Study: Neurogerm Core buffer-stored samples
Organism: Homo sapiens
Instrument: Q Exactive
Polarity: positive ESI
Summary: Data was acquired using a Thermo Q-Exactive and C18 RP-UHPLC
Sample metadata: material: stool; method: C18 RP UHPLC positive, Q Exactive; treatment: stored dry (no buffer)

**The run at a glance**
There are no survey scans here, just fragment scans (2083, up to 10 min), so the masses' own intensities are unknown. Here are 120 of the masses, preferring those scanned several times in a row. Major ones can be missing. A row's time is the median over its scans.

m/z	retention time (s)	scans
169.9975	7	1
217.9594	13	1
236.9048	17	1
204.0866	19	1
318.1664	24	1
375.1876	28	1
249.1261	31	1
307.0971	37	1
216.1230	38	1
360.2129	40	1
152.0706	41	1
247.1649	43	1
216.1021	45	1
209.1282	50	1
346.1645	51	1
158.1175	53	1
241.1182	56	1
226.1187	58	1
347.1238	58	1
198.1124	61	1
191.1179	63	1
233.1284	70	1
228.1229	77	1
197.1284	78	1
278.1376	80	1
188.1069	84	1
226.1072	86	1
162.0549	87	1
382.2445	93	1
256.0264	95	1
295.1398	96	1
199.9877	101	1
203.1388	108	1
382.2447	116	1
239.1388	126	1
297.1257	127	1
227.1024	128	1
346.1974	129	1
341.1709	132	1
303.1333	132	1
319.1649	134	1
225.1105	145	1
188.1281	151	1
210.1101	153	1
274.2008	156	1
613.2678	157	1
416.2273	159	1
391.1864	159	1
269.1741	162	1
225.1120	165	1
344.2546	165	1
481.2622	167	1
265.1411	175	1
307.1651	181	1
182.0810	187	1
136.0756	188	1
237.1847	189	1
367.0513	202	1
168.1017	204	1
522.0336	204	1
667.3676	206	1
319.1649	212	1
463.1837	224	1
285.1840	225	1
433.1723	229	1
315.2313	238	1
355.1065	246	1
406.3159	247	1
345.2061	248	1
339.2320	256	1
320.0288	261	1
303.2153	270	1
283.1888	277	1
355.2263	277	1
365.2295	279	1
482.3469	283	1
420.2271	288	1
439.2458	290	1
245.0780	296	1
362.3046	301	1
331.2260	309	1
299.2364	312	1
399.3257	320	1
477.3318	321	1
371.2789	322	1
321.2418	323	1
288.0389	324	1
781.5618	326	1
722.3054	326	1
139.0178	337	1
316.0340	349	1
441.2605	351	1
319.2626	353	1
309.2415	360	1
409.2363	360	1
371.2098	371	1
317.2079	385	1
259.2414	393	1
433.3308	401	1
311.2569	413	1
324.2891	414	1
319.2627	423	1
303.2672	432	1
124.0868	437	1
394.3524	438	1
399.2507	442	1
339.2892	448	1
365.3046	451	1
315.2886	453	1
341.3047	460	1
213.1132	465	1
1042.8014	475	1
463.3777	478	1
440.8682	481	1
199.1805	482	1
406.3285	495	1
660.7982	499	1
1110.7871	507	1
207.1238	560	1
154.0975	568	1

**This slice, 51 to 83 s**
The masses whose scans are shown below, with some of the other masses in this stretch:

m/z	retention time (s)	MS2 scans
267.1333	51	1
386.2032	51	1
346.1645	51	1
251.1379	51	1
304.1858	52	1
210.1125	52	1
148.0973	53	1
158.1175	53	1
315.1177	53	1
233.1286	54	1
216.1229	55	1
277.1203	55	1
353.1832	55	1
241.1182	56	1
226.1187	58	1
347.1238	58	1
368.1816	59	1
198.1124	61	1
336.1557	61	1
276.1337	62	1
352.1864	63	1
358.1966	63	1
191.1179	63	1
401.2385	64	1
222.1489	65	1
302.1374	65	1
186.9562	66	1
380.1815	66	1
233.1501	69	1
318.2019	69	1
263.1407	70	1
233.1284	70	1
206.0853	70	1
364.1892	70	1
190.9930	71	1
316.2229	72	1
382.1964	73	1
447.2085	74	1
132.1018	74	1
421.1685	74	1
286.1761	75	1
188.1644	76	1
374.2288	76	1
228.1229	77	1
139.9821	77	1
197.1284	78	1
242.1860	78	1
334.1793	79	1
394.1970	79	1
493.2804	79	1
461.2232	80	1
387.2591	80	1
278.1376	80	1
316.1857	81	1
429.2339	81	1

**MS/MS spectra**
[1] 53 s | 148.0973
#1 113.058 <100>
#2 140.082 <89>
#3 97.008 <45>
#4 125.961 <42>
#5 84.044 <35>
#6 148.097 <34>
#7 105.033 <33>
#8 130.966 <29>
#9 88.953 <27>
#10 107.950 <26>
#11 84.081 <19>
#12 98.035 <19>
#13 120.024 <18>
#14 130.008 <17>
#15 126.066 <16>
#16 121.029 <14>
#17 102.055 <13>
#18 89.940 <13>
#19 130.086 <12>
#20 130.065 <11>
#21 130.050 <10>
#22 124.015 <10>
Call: Ion formula probably C6H14NO3+. Some main peaks are unassigned, so the spectrum may be mixed.

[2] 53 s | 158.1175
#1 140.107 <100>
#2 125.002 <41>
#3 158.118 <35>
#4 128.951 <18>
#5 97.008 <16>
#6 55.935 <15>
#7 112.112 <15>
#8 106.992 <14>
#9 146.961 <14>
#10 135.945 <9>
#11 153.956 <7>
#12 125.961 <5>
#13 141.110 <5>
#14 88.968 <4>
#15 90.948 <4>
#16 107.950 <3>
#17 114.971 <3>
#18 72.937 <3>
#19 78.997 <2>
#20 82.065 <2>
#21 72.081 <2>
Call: Composition C8H16NO2+; not identified further.

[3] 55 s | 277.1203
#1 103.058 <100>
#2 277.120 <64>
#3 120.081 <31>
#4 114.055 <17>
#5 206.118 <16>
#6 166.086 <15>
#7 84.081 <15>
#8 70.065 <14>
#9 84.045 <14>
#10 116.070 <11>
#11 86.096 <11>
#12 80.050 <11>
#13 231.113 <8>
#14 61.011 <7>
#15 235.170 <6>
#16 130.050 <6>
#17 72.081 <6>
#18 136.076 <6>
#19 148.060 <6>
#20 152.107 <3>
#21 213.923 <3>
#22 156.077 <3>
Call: Tentative formulas, best first: C11H21N2O4S+, score 0.47. Small ions: 136.076 C8H10NO+, 130.050 C5H8NO3+, 120.081 C8H10N+, 116.070 C5H10NO2+, 114.055 C5H8NO2+, 86.096 C5H12N+, 84.081 C5H10N+, 84.045 C4H6NO+, 80.050 C5H6N+, 72.081 C4H10N+, 70.065 C4H8N+. Often a marker: 120.081 (phenylalanine immonium); isomers are possible.

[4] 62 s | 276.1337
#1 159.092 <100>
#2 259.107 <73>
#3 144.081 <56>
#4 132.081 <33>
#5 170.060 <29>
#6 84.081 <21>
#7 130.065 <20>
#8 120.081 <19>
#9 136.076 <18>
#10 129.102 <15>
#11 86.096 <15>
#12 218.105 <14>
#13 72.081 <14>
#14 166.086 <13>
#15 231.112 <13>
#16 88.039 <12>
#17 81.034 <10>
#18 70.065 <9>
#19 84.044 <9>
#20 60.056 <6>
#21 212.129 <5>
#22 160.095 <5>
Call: Composition C14H18N3O3+; not identified further. Likely class: Carboxylic acids and derivatives.
Annotated peaks:
- 259.107: C14H15N2O3+ (NH3 lost)
- 231.112: C13H15N2O2+ (CH3NO lost)
- 218.105: C12H14N2O2+•
- 170.060: C11H8NO+ (C3H10N2O2 lost)
- 166.086: C9H12NO2+ (C5H6N2O lost)
- 159.092: C10H11N2+ (C4H7NO3 lost)
- 144.081: C10H10N+ (C4H8N2O3 lost)
- 136.076: C8H10NO+ (C6H8N2O2 lost)
- 132.081: C9H10N+ (C5H8N2O3 lost)
- 130.065: C9H8N+ (C5H10N2O3 lost)
- 129.102: C6H13N2O+ (C8H5NO2 lost)
- 120.081: C8H10N+ (C6H8N2O3 lost)
- 88.039: C3H6NO2+ (C11H12N2O lost)
- 86.096: C5H12N+ (C9H6N2O3 lost)
- 84.081: C5H10N+ (C9H8N2O3 lost)
- 84.044: C4H6NO+ (C10H12N2O2 lost)
- 81.034: C5H5O+ (C9H13N3O2 lost)
- 72.081: C4H10N+
- 70.065: C4H8N+

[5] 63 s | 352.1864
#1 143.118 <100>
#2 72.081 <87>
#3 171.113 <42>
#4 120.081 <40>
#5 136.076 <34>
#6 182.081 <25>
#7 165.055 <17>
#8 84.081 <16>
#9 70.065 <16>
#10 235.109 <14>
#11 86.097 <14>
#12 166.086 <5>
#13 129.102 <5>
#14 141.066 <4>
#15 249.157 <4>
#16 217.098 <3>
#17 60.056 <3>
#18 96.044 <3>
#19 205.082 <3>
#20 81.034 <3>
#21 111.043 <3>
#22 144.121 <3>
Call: Ion C17H26N3O5+, likely [M+H]+ of C17H25N3O5; structure open. Likely class: Polypeptides.
Candidates for C17H25N3O5 [M+H]+, with the chance of each:
- Ala-Val-Tyr, CC(N)C(=O)NC(C(=O)NC(Cc1ccc(O)cc1)C(=O)O)C(C)C: 0.51
- Val-Ala-Tyr, CC(NC(=O)C(N)C(C)C)C(=O)NC(Cc1ccc(O)cc1)C(=O)O: 0.10
- Gly-Leu-Tyr, CC(C)CC(NC(=O)CN)C(=O)NC(Cc1ccc(O)cc1)C(=O)O: 0.08
- other: 0.31
Annotated peaks:
- 235.109: C12H15N2O3+ (C5H11NO2 lost)
- 182.081: C9H12NO3+ (C8H14N2O2 lost)
- 171.113: C8H15N2O2+ (C9H11NO3 lost)
- 166.086: C9H12NO2+ (C8H14N2O3 lost)
- 165.055: C9H9O3+ (C8H17N3O2 lost)
- 143.118: C7H15N2O+
- 136.076: C8H10NO+
- 129.102: C6H13N2O+
- 120.081: C8H10N+
- 86.097: C5H12N+
- 84.081: C5H10N+
- 72.081: C4H10N+
- 70.065: C4H8N+

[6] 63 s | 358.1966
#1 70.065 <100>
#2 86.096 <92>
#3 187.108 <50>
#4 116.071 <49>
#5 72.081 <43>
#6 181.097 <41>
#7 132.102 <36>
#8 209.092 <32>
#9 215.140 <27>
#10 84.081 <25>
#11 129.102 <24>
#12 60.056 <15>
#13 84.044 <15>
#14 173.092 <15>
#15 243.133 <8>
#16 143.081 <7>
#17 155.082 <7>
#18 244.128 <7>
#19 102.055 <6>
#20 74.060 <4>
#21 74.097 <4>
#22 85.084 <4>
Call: Ion C16H28N3O6+, likely [M+H]+ of C16H27N3O6; structure open. Likely class: Carboxylic acids and derivatives.
Candidates for C16H27N3O6 [M+H]+, with the chance of each:
- Pro-Glu-Ile, CCC(C)C(NC(=O)C(CCC(=O)O)NC(=O)C1CCCN1)C(=O)O: 0.12
- Glu-Ile-Pro, CCC(C)C(NC(=O)C(N)CCC(=O)O)C(=O)N1CCCC1C(=O)O: 0.03
- other: 0.85
Annotated peaks:
- 244.128: C10H18N3O4+ (C6H10O2 lost)
- 243.133: C11H19N2O4+ (C5H9NO2 lost)
- 215.140: C10H19N2O3+ (C6H9NO3 lost)
- 209.092: C10H13N2O3+ (C6H15NO3 lost)
- 187.108: C8H15N2O3+ (C8H13NO3 lost)
- 181.097: C9H13N2O2+ (C7H15NO4 lost)
- 173.092: C7H13N2O3+ (C9H15NO3 lost)
- 155.082: C7H11N2O2+
- 143.081: C6H11N2O2+
- 132.102: C6H14NO2+
- 129.102: C6H13N2O+
- 116.071: C5H10NO2+
- 102.055: C4H8NO2+
- 86.096: C5H12N+
- 84.081: C5H10N+
- 84.044: C4H6NO+
- 74.060: C3H8NO+
- 72.081: C4H10N+
- 70.065: C4H8N+

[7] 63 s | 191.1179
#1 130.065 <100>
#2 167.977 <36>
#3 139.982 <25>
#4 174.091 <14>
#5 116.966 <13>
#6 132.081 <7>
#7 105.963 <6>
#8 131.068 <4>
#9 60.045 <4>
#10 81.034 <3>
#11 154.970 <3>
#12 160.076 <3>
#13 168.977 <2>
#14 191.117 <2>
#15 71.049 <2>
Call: [M+H]+ of C11H14N2O; best candidate, uncertain: Tryptophanol, NC(CO)Cc1c[nH]c2ccccc12. Likely class: Indoles and derivatives.
Candidates for C11H14N2O [M+H]+, with the chance of each:
- Tryptophanol, NC(CO)Cc1c[nH]c2ccccc12: 0.69
- other: 0.31
Annotated peaks:
- 191.117: precursor
- 174.091: C11H12NO+ (NH3 lost)
- 132.081: C9H10N+ (C2H5NO lost)
- 130.065: C9H8N+ (C2H7NO lost)
- 60.045: C2H6NO+ (C9H9N lost)

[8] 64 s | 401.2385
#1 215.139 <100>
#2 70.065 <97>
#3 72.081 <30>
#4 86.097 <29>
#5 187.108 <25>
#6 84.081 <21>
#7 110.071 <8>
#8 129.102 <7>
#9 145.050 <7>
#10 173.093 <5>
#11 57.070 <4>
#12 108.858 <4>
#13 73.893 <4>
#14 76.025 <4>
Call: Ion C18H33N4O6+, likely [M+H]+ of C18H32N4O6; structure open.
Candidates for C18H32N4O6 [M+H]+, with the chance of each:
- CC(C)C(N)C(=O)NC(CO)C(=O)N1CCCC1C(=O)NC(C(=O)O)C(C)C (in silico): 0.07
- CC(C)C(NC(=O)C1CCCN1C(=O)C(NC(=O)C(N)CO)C(C)C)C(=O)O (in silico): 0.04
- other: 0.89
Annotated peaks:
- 215.139: C10H19N2O3+ (C8H14N2O3 lost)
- 187.108: C8H15N2O3+
- 173.093: C7H13N2O3+
- 145.050: C6H9O4+
- 129.102: C6H13N2O+
- 110.071: C5H8N3+
- 86.097: C5H12N+
- 84.081: C5H10N+
- 72.081: C4H10N+
- 70.065: C4H8N+
- 57.070: C4H9+

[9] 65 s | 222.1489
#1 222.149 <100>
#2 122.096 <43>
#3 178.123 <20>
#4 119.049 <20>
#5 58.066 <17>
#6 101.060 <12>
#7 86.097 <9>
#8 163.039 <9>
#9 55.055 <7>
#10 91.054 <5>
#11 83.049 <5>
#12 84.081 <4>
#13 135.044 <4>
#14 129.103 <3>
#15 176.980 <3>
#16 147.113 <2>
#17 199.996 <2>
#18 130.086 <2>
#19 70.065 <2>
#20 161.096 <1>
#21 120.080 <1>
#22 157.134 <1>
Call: Composition C13H20NO2+; not identified further.
Annotated peaks:
- 222.149: precursor
- 178.123: C11H16NO+ (C2H4O lost)
- 135.044: C8H7O2+ (C5H13N lost)
- 122.096: C8H12N+ (C5H8O2 lost)
- 119.049: C8H7O+ (C5H13NO lost)
- 101.060: C5H9O2+ (C8H11N lost)
- 91.054: C7H7+ (C6H13NO2 lost)
- 86.097: C5H12N+ (C8H8O2 lost)
- 84.081: C5H10N+ (C8H10O2 lost)
- 83.049: C5H7O+ (C8H13NO lost)
- 58.066: C3H8N+ (C10H12O2 lost)
- 55.055: C4H7+ (C9H13NO2 lost)

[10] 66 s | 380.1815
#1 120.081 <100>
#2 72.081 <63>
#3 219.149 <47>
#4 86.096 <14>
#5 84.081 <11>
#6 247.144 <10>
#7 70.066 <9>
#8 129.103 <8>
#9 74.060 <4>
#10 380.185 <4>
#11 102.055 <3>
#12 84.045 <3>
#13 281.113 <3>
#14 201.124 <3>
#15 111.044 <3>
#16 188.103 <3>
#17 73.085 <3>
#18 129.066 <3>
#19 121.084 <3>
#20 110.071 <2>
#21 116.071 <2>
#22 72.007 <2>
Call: [M+H]+ of C18H25N3O6; a weak lead is Val-Phe-Asp, CC(C)C(N)C(=O)NC(Cc1ccccc1)C(=O)NC(CC(=O)O)C(=O)O or something close to it. Likely class: Polypeptides.
Annotated peaks:
- 380.185: precursor
- 247.144: C14H19N2O2+ (C4H7NO4 lost)
- 219.149: C13H19N2O+ (C5H7NO5 lost)
- 129.103: C6H13N2O+
- 120.081: C8H10N+
- 86.096: C5H12N+
- 84.081: C5H10N+
- 74.060: C3H8NO+
- 72.081: C4H10N+
- 70.066: C4H8N+

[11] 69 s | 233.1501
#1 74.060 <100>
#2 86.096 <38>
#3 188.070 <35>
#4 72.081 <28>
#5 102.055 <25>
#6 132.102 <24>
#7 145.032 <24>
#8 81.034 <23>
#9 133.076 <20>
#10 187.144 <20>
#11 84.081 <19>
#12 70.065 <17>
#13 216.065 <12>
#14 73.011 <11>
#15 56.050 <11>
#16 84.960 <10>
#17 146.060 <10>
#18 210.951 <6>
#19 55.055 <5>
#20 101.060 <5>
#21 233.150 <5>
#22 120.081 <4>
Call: Ion C10H21N2O4+, likely [M+H]+ of C10H20N2O4; structure open. Likely class: Carboxylic acids and derivatives.
Annotated peaks:
- 233.150: precursor
- 187.144: C9H19N2O2+ (CH2O2 lost)
- 133.076: C8H9N2+
- 132.102: C6H14NO2+ (C4H7NO2 lost)
- 120.081: C8H10N+
- 102.055: C4H8NO2+ (C6H13NO2 lost)
- 101.060: C5H9O2+ (C5H12N2O2 lost)
- 86.096: C5H12N+ (C5H9NO4 lost)
- 84.081: C5H10N+ (C5H11NO4 lost)
- 81.034: C5H5O+
- 74.060: C3H8NO+ (C7H13NO3 lost)
- 72.081: C4H10N+ (C6H11NO4 lost)
- 70.065: C4H8N+ (C6H13NO4 lost)
- 56.050: C3H6N+ (C7H15NO4 lost)
- 55.055: C4H7+ (C6H14N2O4 lost)

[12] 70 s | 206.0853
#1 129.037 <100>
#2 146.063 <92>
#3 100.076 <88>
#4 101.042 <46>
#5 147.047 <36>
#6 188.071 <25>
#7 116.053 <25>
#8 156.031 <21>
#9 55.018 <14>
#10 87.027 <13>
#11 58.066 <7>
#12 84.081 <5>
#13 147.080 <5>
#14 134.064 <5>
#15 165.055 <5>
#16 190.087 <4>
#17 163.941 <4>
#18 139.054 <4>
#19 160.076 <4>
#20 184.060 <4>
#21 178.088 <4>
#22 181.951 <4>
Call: Ion C8H16NO3S+, likely [M+H]+ of C8H15NO3S; structure open. Likely class: Carboxylic acids and derivatives.
Candidates for C8H15NO3S [M+H]+, with the chance of each:
- 3-[(2R)-2-acetamidopropyl]sulfanylpropanoic acid, CC(=O)NC(C)CSCCC(=O)O: 0.12
- 3-(3-acetamidopropylsulfanyl)propanoic acid, CC(=O)NCCCSCCC(=O)O: 0.08
- other: 0.80
Annotated peaks:
- 147.047: C6H11O2S+ (C2H5NO lost)
- 146.063: C6H12NOS+ (C2H4O2 lost)
- 134.064: C5H12NOS+ (C3H4O2 lost)
- 129.037: C6H9OS+ (C2H7NO2 lost)
- 116.053: C5H10NS+ (C3H6O3 lost)
- 101.042: C5H9S+ (C3H7NO3 lost)
- 100.076: C5H10NO+ (C3H6O2S lost)
- 87.027: C4H7S+ (C4H9NO3 lost)
- 84.081: C5H10N+ (C3H6O3S lost)
- 58.066: C3H8N+ (C5H8O3S lost)
- 55.018: C3H3O+ (C5H13NO2S lost)

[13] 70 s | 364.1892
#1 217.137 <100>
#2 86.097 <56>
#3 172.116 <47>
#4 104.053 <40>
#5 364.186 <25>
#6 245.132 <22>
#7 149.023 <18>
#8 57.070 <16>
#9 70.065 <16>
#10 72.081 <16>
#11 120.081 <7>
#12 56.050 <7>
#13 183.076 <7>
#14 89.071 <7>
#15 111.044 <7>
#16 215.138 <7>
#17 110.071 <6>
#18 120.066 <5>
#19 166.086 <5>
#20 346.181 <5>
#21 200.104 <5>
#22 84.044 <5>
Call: Ion C15H30N3O5S+, likely [M+H]+ of C15H29N3O5S; structure open.
Annotated peaks:
- 364.186: precursor
- 346.181: C15H28N3O4S+ (H2O lost)
- 245.132: C11H21N2O2S+ (C4H9NO3 lost)
- 217.137: C10H21N2OS+ (C5H9NO4 lost)
- 215.138: C10H19N2O3+ (C5H11NO2S lost)
- 183.076: C8H11N2O3+
- 172.116: C9H18NS+ (C6H12N2O5 lost)
- 166.086: C9H12NO2+
- 149.023: C8H5O3+
- 120.081: C8H10N+
- 120.066: C4H10NO3+
- 111.044: C6H7O2+
- 110.071: C5H8N3+
- 104.053: C4H10NS+
- 89.071: C3H9N2O+
- 86.097: C5H12N+
- 84.044: C4H6NO+
- 72.081: C4H10N+
- 70.065: C4H8N+
- 57.070: C4H9+
- 56.050: C3H6N+

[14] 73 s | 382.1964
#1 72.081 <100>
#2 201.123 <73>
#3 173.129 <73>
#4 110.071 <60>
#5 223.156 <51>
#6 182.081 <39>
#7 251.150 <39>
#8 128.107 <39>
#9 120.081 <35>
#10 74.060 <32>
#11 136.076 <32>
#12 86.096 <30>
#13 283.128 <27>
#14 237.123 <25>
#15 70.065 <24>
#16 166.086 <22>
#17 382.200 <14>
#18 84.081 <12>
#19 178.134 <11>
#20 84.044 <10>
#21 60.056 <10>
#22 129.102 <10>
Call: Ion C18H28N3O6+, likely [M+H]+ of C18H27N3O6; structure open. Likely class: Polypeptides.
Candidates for C18H27N3O6 [M+H]+, with the chance of each:
- Val-Thr-Tyr, CC(C)C(N)C(=O)NC(C(=O)NC(Cc1ccc(O)cc1)C(=O)O)C(C)O: 0.52
- Thr-Val-Tyr, CC(C)C(NC(=O)C(N)C(C)O)C(=O)NC(Cc1ccc(O)cc1)C(=O)O: 0.03
- other: 0.45
Annotated peaks:
- 382.200: precursor
- 283.128: C13H19N2O5+ (C5H9NO lost)
- 251.150: C11H23O6+ (C7H5N3 lost)
- 237.123: C12H17N2O3+ (C6H11NO3 lost)
- 223.156: C13H21NO2+•
- 201.123: C9H17N2O3+ (C9H11NO3 lost)
- 182.081: C9H12NO3+
- 178.134: C10H16N3+
- 173.129: C8H17N2O2+
- 166.086: C9H12NO2+
- 136.076: C8H10NO+
- 129.102: C6H13N2O+
- 128.107: C7H14NO+
- 120.081: C8H10N+
- 110.071: C5H8N3+
- 86.096: C5H12N+
- 84.081: C5H10N+
- 84.044: C4H6NO+
- 74.060: C3H8NO+
- 72.081: C4H10N+
- 70.065: C4H8N+

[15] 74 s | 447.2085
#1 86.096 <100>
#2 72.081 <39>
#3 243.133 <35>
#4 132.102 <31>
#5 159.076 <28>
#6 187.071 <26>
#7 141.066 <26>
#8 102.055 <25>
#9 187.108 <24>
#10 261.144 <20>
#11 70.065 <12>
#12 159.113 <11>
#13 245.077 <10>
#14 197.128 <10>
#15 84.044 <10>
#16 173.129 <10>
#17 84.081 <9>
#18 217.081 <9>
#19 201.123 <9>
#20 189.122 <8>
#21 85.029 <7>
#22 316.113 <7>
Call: Ion C18H31N4O9+, likely [M+H]+ of C18H30N4O9; structure open. Likely class: Polypeptides.
Annotated peaks:
- 316.113: C12H18N3O7+ (C6H13NO2 lost)
- 261.144: C11H21N2O5+ (C7H10N2O4 lost)
- 245.077: C9H13N2O6+
- 243.133: C11H19N2O4+
- 217.081: C8H13N2O5+
- 201.123: C9H17N2O3+
- 197.128: C10H17N2O2+
- 189.122: C8H17N2O3+
- 187.108: C8H15N2O3+
- 187.071: C7H11N2O4+
- 173.129: C8H17N2O2+
- 159.113: C7H15N2O2+
- 159.076: C6H11N2O3+
- 141.066: C6H9N2O2+
- 132.102: C6H14NO2+
- 102.055: C4H8NO2+
- 86.096: C5H12N+
- 85.029: C4H5O2+
- 84.081: C5H10N+
- 84.044: C4H6NO+
- 72.081: C4H10N+
- 70.065: C4H8N+

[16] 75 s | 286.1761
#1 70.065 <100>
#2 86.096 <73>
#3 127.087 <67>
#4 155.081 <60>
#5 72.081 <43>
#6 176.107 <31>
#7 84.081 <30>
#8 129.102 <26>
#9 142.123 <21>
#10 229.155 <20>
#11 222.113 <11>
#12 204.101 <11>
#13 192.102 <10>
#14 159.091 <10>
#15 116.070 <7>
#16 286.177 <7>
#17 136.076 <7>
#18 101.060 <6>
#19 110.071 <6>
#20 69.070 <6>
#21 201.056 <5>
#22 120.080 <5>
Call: Ion C13H24N3O4+, likely [M+H]+ of C13H23N3O4; structure open.
Candidates for C13H23N3O4 [M+H]+, with the chance of each:
- Gly-Pro-Ile, CCC(C)C(NC(=O)C1CCCN1C(=O)CN)C(=O)O: 0.15
- Gly-Pro-Leu, CC(C)CC(NC(=O)C1CCCN1C(=O)CN)C(=O)O: 0.10
- other: 0.75
Annotated peaks:
- 286.177: precursor
- 229.155: C11H21N2O3+ (C2H3NO lost)
- 222.113: C12H16NO3+
- 204.101: C12H14NO2+
- 192.102: C11H14NO2+
- 176.107: C11H14NO+
- 159.091: C10H11N2+
- 155.081: C7H11N2O2+ (C6H13NO2 lost)
- 142.123: C8H16NO+ (C5H8N2O3 lost)
- 136.076: C8H10NO+ (C5H14N2O3 lost)
- 129.102: C6H13N2O+ (C7H11NO3 lost)
- 127.087: C6H11N2O+ (C7H13NO3 lost)
- 120.080: C8H10N+ (C5H14N2O4 lost)
- 116.070: C5H10NO2+ (C8H14N2O2 lost)
- 110.071: C5H8N3+ (C8H16O4 lost)
- 101.060: C5H9O2+ (C8H15N3O2 lost)
- 86.096: C5H12N+
- 84.081: C5H10N+
- 72.081: C4H10N+
- 70.065: C4H8N+
- 69.070: C5H9+

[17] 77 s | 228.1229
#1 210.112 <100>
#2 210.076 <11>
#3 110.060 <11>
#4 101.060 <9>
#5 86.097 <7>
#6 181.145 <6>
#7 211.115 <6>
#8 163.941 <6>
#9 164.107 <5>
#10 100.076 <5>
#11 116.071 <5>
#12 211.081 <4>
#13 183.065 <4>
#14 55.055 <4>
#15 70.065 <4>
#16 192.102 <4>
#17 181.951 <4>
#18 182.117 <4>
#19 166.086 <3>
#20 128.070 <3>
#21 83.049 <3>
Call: Ion C11H18NO4+, likely [M+H]+ of C11H17NO4; structure open.
Annotated peaks:
- 210.112: C11H16NO3+ (H2O lost)
- 183.065: C9H11O4+ (C2H7N lost)
- 164.107: C10H14NO+ (CH2O2 + H2O lost)
- 116.071: C5H10NO2+ (C6H8O2 lost)
- 110.060: C6H8NO+ (C5H10O3 lost)
- 101.060: C5H9O2+ (C6H9NO2 lost)
- 100.076: C5H10NO+ (C6H8O3 lost)
- 86.097: C5H12N+ (C6H6O4 lost)
- 55.055: C4H7+ (C7H11NO4 lost)

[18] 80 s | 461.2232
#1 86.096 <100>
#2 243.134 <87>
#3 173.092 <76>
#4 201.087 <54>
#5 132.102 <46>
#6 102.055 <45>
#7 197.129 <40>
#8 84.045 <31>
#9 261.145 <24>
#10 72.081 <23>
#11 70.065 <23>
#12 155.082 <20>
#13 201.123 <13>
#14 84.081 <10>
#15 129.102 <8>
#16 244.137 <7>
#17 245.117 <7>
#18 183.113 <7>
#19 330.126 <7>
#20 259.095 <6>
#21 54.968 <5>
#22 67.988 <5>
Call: Ion C19H33N4O9+, likely [M+H]+ of C19H32N4O9; structure open. Likely class: Polypeptides.
Annotated peaks:
- 261.145: C11H21N2O5+
- 245.117: C15H17O3+
- 243.134: C11H19N2O4+
- 201.123: C9H17N2O3+
- 201.087: C8H13N2O4+
- 197.129: C10H17N2O2+
- 183.113: C9H15N2O2+
- 173.092: C7H13N2O3+
- 155.082: C7H11N2O2+
- 132.102: C6H14NO2+
- 129.102: C6H13N2O+
- 102.055: C4H8NO2+
- 86.096: C5H12N+
- 84.081: C5H10N+
- 84.045: C4H6NO+
- 72.081: C4H10N+
- 70.065: C4H8N+

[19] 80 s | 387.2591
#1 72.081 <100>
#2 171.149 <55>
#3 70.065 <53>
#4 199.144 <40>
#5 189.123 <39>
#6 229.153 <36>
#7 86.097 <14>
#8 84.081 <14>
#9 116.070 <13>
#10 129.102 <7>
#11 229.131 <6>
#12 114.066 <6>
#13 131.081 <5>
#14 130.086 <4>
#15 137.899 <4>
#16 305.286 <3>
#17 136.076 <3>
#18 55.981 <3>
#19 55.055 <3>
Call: Ion C18H35N4O5+, likely [M+H]+ of C18H34N4O5; structure open.
Candidates for C18H34N4O5 [M+H]+, with the chance of each:
- CC(NC(=O)C(NC(=O)C(NC(=O)C(N)C(C)C)C(C)C)C(C)C)C(=O)O (in silico): 0.14
- other: 0.86
Annotated peaks:
- 199.144: C10H19N2O2+ (C8H16N2O3 lost)
- 189.123: C8H17N2O3+ (C10H18N2O2 lost)
- 171.149: C9H19N2O+
- 131.081: C5H11N2O2+
- 130.086: C6H12NO2+
- 129.102: C6H13N2O+
- 116.070: C5H10NO2+
- 114.066: C4H8N3O+
- 86.097: C5H12N+
- 84.081: C5H10N+
- 72.081: C4H10N+
- 70.065: C4H8N+

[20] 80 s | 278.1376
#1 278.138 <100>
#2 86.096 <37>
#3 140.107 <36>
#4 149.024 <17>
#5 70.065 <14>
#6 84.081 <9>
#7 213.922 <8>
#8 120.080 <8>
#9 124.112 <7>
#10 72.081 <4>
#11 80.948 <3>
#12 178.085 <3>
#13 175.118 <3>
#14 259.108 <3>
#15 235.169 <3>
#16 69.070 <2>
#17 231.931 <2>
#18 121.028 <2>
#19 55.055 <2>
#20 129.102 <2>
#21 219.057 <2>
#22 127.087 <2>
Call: Tentative formulas, best first: C15H20NO4+, score 0.34. Small ions: 140.107 C8H14NO+, 129.102 C6H13N2O+, 127.087 C6H11N2O+, 124.112 C8H14N+, 120.080 C8H10N+, 86.096 C5H12N+, 84.081 C5H10N+, 72.081 C4H10N+, 70.065 C4H8N+, 69.070 C5H9+, 55.055 C4H7+. Often a marker: 120.080 (phenylalanine immonium), 86.096 (leucine or isoleucine immonium), 84.081 (lysine or pipecolate immonium); isomers are possible.

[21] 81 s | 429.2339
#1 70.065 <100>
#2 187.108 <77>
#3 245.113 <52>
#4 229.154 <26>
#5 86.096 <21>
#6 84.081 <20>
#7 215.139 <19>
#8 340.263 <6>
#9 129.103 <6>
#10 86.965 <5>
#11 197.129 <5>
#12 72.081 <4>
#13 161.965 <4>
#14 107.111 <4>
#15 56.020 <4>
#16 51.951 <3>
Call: Ion C19H33N4O7+, likely [M+H]+ of C19H32N4O7; structure open.
Annotated peaks:
- 245.113: C10H17N2O5+ (C9H16N2O2 lost)
- 229.154: C11H21N2O3+
- 215.139: C10H19N2O3+
- 197.129: C10H17N2O2+
- 187.108: C8H15N2O3+
- 129.103: C6H13N2O+
- 86.096: C5H12N+
- 84.081: C5H10N+
- 72.081: C4H10N+
- 70.065: C4H8N+

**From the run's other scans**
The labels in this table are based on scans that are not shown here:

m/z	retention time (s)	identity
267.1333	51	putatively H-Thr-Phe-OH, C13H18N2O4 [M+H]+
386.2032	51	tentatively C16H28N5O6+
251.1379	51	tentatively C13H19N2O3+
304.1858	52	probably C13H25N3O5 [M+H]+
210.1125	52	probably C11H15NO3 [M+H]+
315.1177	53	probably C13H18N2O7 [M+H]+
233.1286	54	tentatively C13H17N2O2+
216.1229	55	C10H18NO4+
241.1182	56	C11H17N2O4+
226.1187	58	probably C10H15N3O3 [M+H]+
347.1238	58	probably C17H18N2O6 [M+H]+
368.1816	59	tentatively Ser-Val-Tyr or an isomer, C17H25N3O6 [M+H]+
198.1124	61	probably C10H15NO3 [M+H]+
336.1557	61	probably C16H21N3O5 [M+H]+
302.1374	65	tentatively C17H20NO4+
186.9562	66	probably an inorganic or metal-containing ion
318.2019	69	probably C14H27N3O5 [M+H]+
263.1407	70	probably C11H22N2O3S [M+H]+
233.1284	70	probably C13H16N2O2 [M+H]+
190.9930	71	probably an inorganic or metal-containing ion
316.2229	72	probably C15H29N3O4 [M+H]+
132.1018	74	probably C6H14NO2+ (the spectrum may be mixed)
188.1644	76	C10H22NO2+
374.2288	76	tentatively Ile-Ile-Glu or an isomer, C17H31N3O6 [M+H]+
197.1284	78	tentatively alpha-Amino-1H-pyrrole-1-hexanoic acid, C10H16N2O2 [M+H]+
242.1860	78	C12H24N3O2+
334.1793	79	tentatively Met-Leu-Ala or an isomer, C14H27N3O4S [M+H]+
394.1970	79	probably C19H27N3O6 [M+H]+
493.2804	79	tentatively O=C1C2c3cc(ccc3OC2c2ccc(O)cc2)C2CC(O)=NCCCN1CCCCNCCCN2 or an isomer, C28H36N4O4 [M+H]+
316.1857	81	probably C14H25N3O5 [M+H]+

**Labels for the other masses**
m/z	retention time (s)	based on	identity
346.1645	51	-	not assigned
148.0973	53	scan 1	tentatively C6H14NO3+ (the spectrum may be mixed)
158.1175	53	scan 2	probably C8H16NO2+
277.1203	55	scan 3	not assigned
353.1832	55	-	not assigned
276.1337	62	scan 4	C14H18N3O3+
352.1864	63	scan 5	probably C17H25N3O5 [M+H]+
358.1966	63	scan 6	probably C16H27N3O6 [M+H]+
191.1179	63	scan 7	tentatively Tryptophanol, C11H14N2O [M+H]+
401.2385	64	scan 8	probably C18H32N4O6 [M+H]+
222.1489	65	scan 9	C13H20NO2+
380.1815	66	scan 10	tentatively Val-Phe-Asp or an isomer, C18H25N3O6 [M+H]+
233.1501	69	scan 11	probably C10H20N2O4 [M+H]+
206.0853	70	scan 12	probably C8H15NO3S [M+H]+
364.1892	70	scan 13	probably C15H29N3O5S [M+H]+
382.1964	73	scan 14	probably C18H27N3O6 [M+H]+
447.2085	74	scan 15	probably C18H30N4O9 [M+H]+
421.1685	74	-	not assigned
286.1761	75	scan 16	probably C13H23N3O4 [M+H]+
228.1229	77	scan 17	probably C11H17NO4 [M+H]+
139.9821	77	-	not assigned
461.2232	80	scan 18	probably C19H32N4O9 [M+H]+
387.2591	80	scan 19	probably C18H34N4O5 [M+H]+
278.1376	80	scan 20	not assigned
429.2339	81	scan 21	probably C19H32N4O7 [M+H]+